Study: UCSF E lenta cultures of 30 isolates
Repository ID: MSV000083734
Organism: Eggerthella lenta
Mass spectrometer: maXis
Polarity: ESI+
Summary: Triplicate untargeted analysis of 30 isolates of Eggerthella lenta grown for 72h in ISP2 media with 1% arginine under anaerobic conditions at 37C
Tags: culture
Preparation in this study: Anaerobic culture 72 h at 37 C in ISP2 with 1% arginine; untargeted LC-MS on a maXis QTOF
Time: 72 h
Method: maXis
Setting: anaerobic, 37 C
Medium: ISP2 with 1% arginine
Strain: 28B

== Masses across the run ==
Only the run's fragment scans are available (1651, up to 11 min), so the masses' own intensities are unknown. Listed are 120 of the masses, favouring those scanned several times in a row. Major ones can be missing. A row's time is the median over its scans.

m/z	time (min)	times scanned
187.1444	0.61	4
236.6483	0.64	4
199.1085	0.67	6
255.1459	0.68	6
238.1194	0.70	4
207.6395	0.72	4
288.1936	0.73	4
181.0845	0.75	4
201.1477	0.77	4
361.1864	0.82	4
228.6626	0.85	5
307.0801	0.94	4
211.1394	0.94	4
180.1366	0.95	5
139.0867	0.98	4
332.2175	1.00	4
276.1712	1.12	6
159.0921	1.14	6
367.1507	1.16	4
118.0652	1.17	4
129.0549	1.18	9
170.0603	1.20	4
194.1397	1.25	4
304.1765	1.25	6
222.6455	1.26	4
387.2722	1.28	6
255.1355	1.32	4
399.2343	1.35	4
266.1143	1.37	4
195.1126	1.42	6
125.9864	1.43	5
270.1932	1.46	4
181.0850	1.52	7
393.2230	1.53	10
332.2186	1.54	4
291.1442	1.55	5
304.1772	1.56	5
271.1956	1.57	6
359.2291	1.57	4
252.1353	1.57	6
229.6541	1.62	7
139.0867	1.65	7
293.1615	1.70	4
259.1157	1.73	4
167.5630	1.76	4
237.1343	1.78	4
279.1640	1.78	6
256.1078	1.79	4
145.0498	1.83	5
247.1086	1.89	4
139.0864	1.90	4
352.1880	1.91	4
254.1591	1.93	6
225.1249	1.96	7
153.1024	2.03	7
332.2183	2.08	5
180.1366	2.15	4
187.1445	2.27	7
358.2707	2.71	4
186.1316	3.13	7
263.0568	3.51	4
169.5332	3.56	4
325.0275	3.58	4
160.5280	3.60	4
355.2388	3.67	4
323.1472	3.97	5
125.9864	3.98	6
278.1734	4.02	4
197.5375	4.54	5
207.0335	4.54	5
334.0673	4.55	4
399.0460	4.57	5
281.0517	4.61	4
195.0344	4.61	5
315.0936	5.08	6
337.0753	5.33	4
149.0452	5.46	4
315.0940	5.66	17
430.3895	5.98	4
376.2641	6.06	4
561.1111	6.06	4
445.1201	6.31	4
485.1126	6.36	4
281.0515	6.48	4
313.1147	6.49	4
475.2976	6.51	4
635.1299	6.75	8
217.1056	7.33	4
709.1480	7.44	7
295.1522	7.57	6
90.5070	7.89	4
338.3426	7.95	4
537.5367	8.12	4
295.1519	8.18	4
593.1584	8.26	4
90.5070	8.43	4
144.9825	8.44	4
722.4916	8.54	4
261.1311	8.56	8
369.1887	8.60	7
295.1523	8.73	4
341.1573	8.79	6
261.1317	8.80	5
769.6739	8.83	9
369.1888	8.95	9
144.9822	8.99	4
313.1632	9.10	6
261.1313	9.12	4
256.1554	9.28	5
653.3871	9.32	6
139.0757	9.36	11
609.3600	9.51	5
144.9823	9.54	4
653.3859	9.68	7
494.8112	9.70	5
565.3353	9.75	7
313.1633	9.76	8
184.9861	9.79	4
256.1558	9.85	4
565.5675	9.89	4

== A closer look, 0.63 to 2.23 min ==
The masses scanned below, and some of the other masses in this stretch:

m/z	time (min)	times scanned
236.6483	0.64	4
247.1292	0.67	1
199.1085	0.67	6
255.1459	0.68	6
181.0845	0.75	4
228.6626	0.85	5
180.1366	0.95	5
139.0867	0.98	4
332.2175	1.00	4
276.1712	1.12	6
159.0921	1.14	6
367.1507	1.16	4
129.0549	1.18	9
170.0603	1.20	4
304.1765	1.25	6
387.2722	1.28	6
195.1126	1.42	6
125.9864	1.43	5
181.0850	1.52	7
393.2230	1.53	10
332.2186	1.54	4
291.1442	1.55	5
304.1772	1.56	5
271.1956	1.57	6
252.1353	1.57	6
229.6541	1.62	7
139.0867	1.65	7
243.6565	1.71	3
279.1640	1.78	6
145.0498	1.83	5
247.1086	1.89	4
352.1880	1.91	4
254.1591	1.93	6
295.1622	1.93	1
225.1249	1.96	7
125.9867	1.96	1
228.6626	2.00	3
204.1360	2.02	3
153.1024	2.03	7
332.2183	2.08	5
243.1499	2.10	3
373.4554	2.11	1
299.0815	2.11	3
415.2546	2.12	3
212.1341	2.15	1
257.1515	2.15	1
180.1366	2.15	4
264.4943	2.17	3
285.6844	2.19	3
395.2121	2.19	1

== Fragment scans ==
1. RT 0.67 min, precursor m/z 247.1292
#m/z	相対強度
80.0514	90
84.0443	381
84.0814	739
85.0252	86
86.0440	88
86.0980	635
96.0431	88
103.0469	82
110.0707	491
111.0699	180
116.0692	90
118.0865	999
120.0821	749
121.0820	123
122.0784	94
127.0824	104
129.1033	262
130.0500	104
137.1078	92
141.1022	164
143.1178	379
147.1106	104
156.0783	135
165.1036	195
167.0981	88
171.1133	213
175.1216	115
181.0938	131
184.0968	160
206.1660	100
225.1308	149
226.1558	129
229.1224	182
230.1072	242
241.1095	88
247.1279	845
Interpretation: Composition C10H19N2O5+; not identified further. Confidence 0.96. Likely class: Carboxylic acids and derivatives.
Candidates for C10H18N2O5 [M+H]+, with the chance of each:
- 2-amino-5-[[(1S)-1-carboxybutyl]amino]-5-oxopentanoic acid, CCCC(NC(=O)CCC(N)C(=O)O)C(=O)O, p=0.29
- gamma-glutamylvaline, CC(C)C(NC(=O)CCC(N)C(=O)O)C(=O)O, p=0.21
- something else, p=0.50
Assigned peaks:
- 247.1279 C10H19N2O5+ precursor
- 184.0968 C9H14NO3+ (CH5NO2 lost)
- 171.1133 C8H15N2O2+ (C2H4O3 lost)
- 143.1178 C7H15N2O+
- 141.1022 C7H13N2O+
- 137.1078 C8H13N2+
- 130.0500 C5H8NO3+
- 129.1033 C6H13N2O+
- 118.0865 C5H12NO2+
- 84.0814 C5H10N+
- 84.0443 C4H6NO+

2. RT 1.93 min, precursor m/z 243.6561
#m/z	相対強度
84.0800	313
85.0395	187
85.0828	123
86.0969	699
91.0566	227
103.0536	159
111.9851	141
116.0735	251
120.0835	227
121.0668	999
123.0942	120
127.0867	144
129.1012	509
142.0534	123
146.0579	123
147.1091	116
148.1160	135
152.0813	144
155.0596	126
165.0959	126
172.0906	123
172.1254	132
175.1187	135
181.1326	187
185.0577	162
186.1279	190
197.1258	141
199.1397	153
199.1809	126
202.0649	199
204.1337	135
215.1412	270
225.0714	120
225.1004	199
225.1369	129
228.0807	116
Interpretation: No confident match or formula.

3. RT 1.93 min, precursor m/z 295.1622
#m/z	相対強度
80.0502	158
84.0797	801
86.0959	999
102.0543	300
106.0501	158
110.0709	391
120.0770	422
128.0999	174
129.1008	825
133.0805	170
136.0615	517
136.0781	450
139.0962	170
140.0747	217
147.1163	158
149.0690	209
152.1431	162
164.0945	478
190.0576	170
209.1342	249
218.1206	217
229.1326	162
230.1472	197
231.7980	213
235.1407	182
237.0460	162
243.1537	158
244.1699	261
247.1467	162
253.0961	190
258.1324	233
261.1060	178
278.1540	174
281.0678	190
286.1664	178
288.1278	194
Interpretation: Losses from the precursor: C2H4O2 to 235.1407. Fragments with one fitting formula: 152.1431 C10H18N+, 110.0709 C5H8N3+, 106.0501 C3H8NO3+, 102.0543 C4H8NO2+, 86.0959 C5H12N+, 80.0502 C5H6N+. Commonly read as 110.0709 (histidine immonium), 86.0959 (leucine or isoleucine immonium), though other structures fit.

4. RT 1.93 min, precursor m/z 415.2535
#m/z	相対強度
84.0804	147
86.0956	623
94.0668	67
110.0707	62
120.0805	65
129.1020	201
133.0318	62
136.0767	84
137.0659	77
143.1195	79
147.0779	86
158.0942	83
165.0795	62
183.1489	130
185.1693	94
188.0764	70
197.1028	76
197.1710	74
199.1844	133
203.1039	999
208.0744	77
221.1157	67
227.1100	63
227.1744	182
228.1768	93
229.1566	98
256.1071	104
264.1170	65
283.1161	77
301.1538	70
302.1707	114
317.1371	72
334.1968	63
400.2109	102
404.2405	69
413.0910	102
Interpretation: Ion formula probably C19H35N4O6+. This scan alone may not settle the call. Confidence 0.59.
Assigned peaks:
- 334.1968 C14H28N3O6+ (C5H7N lost)
- 302.1707 C13H24N3O5+
- 301.1538 C17H21N2O3+
- 256.1071 C11H16N2O5+•
- 229.1566 C11H21N2O3+
- 227.1744 C12H23N2O2+
- 203.1039 C8H15N2O4+
- 183.1489 C10H19N2O+
- 136.0767 C8H10NO+
- 129.1020 C6H13N2O+
- 120.0805 C8H10N+
- 110.0707 C5H8N3+
- 86.0956 C5H12N+
- 84.0804 C5H10N+

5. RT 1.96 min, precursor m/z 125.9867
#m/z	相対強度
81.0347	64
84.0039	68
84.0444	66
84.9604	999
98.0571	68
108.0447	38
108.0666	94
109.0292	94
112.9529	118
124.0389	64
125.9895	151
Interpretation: No confident match or formula.

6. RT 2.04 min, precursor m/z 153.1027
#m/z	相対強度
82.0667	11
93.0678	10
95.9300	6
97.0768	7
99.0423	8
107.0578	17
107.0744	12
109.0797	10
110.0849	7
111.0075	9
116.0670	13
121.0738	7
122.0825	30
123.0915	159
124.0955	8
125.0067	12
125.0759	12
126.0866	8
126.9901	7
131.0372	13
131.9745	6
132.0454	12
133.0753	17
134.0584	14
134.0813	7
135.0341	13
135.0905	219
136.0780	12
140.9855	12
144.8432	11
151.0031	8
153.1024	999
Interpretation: Composition C8H13N2O+; not identified further. This scan alone may not settle the call.

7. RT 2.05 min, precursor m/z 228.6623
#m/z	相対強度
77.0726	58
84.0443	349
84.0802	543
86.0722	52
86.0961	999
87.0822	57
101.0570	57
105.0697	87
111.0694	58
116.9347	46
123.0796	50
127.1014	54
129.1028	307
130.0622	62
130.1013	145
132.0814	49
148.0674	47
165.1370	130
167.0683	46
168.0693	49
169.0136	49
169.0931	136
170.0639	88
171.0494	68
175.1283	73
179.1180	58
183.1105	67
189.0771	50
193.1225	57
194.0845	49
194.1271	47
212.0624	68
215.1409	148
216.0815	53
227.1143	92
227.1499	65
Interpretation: No annotation.

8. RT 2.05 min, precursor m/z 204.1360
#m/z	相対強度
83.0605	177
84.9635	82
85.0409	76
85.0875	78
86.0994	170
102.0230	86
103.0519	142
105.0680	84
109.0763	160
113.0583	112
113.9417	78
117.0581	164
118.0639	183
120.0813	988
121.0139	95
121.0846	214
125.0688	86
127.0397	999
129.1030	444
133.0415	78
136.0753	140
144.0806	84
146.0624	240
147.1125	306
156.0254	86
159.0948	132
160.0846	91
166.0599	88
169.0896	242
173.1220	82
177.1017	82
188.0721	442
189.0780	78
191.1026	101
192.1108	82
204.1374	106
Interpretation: Ion formula probably C8H18N3O3+. Possibly formed in the source.

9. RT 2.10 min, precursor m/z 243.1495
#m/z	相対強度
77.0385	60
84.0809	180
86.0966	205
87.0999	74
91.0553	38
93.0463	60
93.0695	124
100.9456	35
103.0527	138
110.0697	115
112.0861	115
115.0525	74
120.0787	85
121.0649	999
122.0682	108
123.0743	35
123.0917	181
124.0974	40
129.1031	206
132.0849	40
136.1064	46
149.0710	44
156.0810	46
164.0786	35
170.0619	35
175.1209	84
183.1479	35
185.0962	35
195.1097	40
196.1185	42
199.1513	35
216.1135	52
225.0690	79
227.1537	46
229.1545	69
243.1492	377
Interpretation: Ion formula probably C15H19N2O+. Confidence 0.85.
Assigned peaks:
- 243.1492 C15H19N2O+ precursor
- 156.0810 C11H10N+ (C4H9NO lost)
- 149.0710 C8H9N2O+ (C7H10 lost)
- 129.1031 C6H13N2O+
- 123.0917 C7H11N2+
- 121.0649 C8H9O+
- 93.0695 C7H9+
- 86.0966 C5H12N+
- 84.0809 C5H10N+
- 77.0385 C6H5+

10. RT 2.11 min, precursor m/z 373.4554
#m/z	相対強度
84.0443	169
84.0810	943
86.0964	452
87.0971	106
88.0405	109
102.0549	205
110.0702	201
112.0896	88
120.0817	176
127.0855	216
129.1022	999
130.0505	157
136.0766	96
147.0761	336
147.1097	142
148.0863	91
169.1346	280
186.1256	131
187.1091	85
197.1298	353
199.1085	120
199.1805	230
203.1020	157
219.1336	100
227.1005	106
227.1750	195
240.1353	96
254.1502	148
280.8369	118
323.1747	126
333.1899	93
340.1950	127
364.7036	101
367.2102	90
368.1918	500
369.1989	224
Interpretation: Fragments with one fitting formula: 169.1346 C9H17N2O+, 147.0761 C5H11N2O3+, 136.0766 C8H10NO+, 130.0505 C5H8NO3+, 120.0817 C8H10N+, 102.0549 C4H8NO2+, 86.0964 C5H12N+, 84.0810 C5H10N+, 84.0443 C4H6NO+. Commonly read as 120.0817 (phenylalanine immonium), 86.0964 (leucine or isoleucine immonium), 84.0810 (lysine or pipecolate immonium), though other structures fit.

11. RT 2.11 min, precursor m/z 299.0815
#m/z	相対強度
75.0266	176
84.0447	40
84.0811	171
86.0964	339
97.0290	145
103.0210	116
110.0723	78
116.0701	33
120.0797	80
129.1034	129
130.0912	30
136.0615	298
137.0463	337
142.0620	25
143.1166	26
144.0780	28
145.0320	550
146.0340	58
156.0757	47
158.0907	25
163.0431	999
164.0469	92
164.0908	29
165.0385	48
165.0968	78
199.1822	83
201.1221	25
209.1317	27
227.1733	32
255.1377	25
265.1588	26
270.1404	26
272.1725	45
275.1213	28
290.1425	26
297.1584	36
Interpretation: [M+H]+ of C11H14N4O4S, probably 5'-Methylthioinosine, CSCC1OC(n2cnc3c(=O)[nH]cnc32)C(O)C1O. Confidence 0.73.
Candidates for C11H14N4O4S [M+H]+, with the chance of each:
- 5'-Methylthioinosine, CSCC1OC(n2cnc3c(=O)[nH]cnc32)C(O)C1O, p=0.73
- something else, p=0.27
Assigned peaks:
- 163.0431 C6H11O3S+ from *C1OC(CSC)C(O)C1O
- 145.0320 C6H9O2S+
- 137.0463 C5H5N4O+ from *n1cnc2c(=O)[nH]cnc21
- 136.0615 C4H10NO4+
- 110.0723 C5H8N3+
- 103.0210 C4H7OS+
- 97.0290 C5H5O2+
- 86.0964 C5H12N+
- 84.0811 C5H10N+
- 84.0447 C4H6NO+
- 75.0266 C3H7S+

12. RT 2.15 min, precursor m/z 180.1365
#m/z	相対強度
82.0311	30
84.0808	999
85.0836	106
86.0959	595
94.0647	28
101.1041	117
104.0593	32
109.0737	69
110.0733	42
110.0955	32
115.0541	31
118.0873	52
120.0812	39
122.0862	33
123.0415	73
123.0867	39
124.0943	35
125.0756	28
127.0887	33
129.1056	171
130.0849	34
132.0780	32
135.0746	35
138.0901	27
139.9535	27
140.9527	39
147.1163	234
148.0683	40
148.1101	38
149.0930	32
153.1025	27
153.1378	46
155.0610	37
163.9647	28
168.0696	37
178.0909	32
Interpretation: Fragments with one fitting formula: 118.0873 C5H12NO2+, 86.0959 C5H12N+, 84.0808 C5H10N+. Commonly read as 86.0959 (leucine or isoleucine immonium), 84.0808 (lysine or pipecolate immonium), though other structures fit.

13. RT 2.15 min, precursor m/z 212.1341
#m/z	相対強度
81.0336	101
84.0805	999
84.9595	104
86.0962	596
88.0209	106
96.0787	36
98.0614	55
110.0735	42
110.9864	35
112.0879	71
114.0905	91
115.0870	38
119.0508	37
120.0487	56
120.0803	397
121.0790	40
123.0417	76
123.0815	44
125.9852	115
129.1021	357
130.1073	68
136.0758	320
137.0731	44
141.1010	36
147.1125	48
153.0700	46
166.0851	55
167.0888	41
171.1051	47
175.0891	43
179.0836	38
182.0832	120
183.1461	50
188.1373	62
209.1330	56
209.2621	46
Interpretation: No annotation.

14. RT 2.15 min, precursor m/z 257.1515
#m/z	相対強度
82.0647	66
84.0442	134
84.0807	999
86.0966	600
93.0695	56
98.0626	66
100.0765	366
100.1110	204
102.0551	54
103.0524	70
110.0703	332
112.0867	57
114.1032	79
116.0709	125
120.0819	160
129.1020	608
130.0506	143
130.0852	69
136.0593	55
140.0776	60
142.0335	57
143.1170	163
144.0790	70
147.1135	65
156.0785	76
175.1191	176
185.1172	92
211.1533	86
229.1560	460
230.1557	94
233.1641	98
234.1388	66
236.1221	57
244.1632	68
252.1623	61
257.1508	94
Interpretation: Ion formula probably C12H21N2O4+. This scan alone may not settle the call. Confidence 0.81.
Assigned peaks:
- 257.1508 C12H21N2O4+ precursor
- 229.1560 C11H21N2O3+ (CO lost)
- 185.1172 C10H17O3+ (C2H4N2O lost)
- 147.1135 C6H15N2O2+
- 130.0506 C5H8NO3+
- 129.1020 C6H13N2O+
- 120.0819 C8H10N+
- 116.0709 C5H10NO2+
- 102.0551 C4H8NO2+
- 100.0765 C5H10NO+
- 93.0695 C7H9+
- 86.0966 C5H12N+
- 84.0807 C5H10N+
- 84.0442 C4H6NO+
- 82.0647 C5H8N+

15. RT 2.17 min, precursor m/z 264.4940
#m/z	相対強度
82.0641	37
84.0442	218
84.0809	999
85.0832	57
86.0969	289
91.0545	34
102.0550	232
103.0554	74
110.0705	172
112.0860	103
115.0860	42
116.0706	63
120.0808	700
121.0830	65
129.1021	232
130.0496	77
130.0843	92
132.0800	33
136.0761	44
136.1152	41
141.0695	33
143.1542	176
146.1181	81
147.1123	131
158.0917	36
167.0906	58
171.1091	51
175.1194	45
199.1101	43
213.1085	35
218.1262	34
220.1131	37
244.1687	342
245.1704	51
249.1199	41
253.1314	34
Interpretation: No annotation.

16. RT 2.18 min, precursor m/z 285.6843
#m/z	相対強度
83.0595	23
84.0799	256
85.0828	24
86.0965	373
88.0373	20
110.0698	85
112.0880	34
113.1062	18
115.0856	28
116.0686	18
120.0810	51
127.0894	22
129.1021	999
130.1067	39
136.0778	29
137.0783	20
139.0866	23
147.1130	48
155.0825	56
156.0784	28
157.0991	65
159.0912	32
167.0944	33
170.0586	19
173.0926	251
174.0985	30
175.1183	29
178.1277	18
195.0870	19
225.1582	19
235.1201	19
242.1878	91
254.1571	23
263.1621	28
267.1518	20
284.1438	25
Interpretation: Fragments with one fitting formula: 84.0799 C5H10N+. Commonly read as 84.0799 (lysine or pipecolate immonium), though other structures fit.

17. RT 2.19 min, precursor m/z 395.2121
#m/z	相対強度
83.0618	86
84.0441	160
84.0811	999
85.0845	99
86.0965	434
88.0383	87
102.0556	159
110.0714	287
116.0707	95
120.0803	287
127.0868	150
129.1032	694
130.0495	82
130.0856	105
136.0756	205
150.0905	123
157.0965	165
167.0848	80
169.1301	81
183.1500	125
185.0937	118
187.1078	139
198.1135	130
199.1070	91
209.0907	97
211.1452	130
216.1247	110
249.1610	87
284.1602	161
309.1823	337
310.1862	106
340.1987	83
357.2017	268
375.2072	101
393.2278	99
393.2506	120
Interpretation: Losses from the precursor: HF to 375.2072. Fragments with one fitting formula: 130.0495 C5H8NO3+, 129.1032 C6H13N2O+, 120.0803 C8H10N+, 116.0707 C5H10NO2+, 102.0556 C4H8NO2+, 86.0965 C5H12N+, 84.0811 C5H10N+, 84.0441 C4H6NO+. Commonly read as 120.0803 (phenylalanine immonium), 86.0965 (leucine or isoleucine immonium), 84.0811 (lysine or pipecolate immonium), though other structures fit.

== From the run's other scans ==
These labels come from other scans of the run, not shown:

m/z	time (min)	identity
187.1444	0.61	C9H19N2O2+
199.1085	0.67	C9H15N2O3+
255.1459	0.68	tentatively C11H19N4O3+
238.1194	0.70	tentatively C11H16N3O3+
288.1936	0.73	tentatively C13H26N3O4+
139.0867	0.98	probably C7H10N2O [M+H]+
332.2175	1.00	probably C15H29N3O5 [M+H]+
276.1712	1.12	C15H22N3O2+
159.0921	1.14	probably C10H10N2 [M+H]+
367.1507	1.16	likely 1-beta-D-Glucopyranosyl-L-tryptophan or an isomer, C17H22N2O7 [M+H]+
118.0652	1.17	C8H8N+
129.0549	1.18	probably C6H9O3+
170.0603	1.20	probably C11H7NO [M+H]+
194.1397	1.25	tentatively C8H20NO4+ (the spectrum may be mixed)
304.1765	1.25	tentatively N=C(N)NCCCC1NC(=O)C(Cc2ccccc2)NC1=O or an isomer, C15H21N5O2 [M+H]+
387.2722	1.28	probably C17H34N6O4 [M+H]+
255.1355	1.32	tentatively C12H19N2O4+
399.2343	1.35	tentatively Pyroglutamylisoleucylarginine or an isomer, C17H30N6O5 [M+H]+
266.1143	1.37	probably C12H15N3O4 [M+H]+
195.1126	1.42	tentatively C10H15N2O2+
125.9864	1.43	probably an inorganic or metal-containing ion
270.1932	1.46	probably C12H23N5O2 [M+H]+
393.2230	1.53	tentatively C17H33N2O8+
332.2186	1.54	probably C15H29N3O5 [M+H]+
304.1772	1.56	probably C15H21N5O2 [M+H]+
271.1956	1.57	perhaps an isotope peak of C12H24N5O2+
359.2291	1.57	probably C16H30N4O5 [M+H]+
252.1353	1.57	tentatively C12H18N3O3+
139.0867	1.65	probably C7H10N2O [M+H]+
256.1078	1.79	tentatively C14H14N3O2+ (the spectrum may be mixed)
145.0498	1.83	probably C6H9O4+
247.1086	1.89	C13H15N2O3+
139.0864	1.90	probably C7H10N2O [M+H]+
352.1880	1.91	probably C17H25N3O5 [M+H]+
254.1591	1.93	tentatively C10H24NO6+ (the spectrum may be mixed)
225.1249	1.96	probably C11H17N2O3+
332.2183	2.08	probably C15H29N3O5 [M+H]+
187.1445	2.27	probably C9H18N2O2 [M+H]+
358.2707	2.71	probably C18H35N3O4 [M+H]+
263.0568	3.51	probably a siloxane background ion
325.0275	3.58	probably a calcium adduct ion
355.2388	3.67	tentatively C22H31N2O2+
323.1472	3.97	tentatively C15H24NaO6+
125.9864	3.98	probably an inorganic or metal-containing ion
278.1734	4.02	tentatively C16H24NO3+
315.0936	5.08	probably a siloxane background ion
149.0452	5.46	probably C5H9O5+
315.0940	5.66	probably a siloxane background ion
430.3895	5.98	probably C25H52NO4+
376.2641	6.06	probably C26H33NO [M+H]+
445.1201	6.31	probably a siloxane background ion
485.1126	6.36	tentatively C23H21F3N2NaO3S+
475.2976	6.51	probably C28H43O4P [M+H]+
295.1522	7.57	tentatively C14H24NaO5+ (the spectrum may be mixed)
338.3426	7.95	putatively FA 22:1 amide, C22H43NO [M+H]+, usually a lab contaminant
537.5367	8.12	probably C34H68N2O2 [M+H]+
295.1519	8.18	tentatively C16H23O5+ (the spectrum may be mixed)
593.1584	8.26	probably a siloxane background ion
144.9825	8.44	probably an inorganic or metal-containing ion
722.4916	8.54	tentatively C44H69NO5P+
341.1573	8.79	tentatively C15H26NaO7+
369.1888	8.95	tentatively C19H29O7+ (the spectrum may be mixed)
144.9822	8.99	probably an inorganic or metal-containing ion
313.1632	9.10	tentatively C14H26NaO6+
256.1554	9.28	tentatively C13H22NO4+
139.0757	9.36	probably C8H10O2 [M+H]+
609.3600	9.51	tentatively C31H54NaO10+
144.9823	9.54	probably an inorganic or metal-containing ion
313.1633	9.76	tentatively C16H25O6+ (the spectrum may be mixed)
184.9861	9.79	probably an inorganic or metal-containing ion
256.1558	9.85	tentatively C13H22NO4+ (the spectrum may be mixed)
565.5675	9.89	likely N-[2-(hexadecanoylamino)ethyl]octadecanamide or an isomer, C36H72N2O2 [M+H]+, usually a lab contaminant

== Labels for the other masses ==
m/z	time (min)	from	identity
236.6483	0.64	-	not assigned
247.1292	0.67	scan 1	C10H19N2O5+
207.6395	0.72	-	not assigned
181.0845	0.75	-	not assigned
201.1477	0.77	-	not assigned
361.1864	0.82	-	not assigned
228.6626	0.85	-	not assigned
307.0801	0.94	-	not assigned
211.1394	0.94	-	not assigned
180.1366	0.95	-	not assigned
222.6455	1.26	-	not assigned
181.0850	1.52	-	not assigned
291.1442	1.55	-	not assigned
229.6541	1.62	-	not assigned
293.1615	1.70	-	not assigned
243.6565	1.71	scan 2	not assigned
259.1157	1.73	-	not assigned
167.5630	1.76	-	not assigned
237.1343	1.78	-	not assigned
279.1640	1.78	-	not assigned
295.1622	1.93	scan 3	not assigned
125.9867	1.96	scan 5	not assigned
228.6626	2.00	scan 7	not assigned
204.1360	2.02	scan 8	tentatively C8H18N3O3+
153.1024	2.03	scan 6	probably C8H13N2O+
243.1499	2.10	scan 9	tentatively C15H19N2O+
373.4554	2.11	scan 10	not assigned
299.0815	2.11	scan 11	likely 5'-Methylthioinosine, C11H14N4O4S [M+H]+
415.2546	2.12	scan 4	tentatively C19H35N4O6+
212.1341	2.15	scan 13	not assigned
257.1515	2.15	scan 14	tentatively C12H21N2O4+
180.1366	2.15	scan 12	not assigned
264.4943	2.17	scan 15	not assigned
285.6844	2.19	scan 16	not assigned
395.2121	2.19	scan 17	not assigned
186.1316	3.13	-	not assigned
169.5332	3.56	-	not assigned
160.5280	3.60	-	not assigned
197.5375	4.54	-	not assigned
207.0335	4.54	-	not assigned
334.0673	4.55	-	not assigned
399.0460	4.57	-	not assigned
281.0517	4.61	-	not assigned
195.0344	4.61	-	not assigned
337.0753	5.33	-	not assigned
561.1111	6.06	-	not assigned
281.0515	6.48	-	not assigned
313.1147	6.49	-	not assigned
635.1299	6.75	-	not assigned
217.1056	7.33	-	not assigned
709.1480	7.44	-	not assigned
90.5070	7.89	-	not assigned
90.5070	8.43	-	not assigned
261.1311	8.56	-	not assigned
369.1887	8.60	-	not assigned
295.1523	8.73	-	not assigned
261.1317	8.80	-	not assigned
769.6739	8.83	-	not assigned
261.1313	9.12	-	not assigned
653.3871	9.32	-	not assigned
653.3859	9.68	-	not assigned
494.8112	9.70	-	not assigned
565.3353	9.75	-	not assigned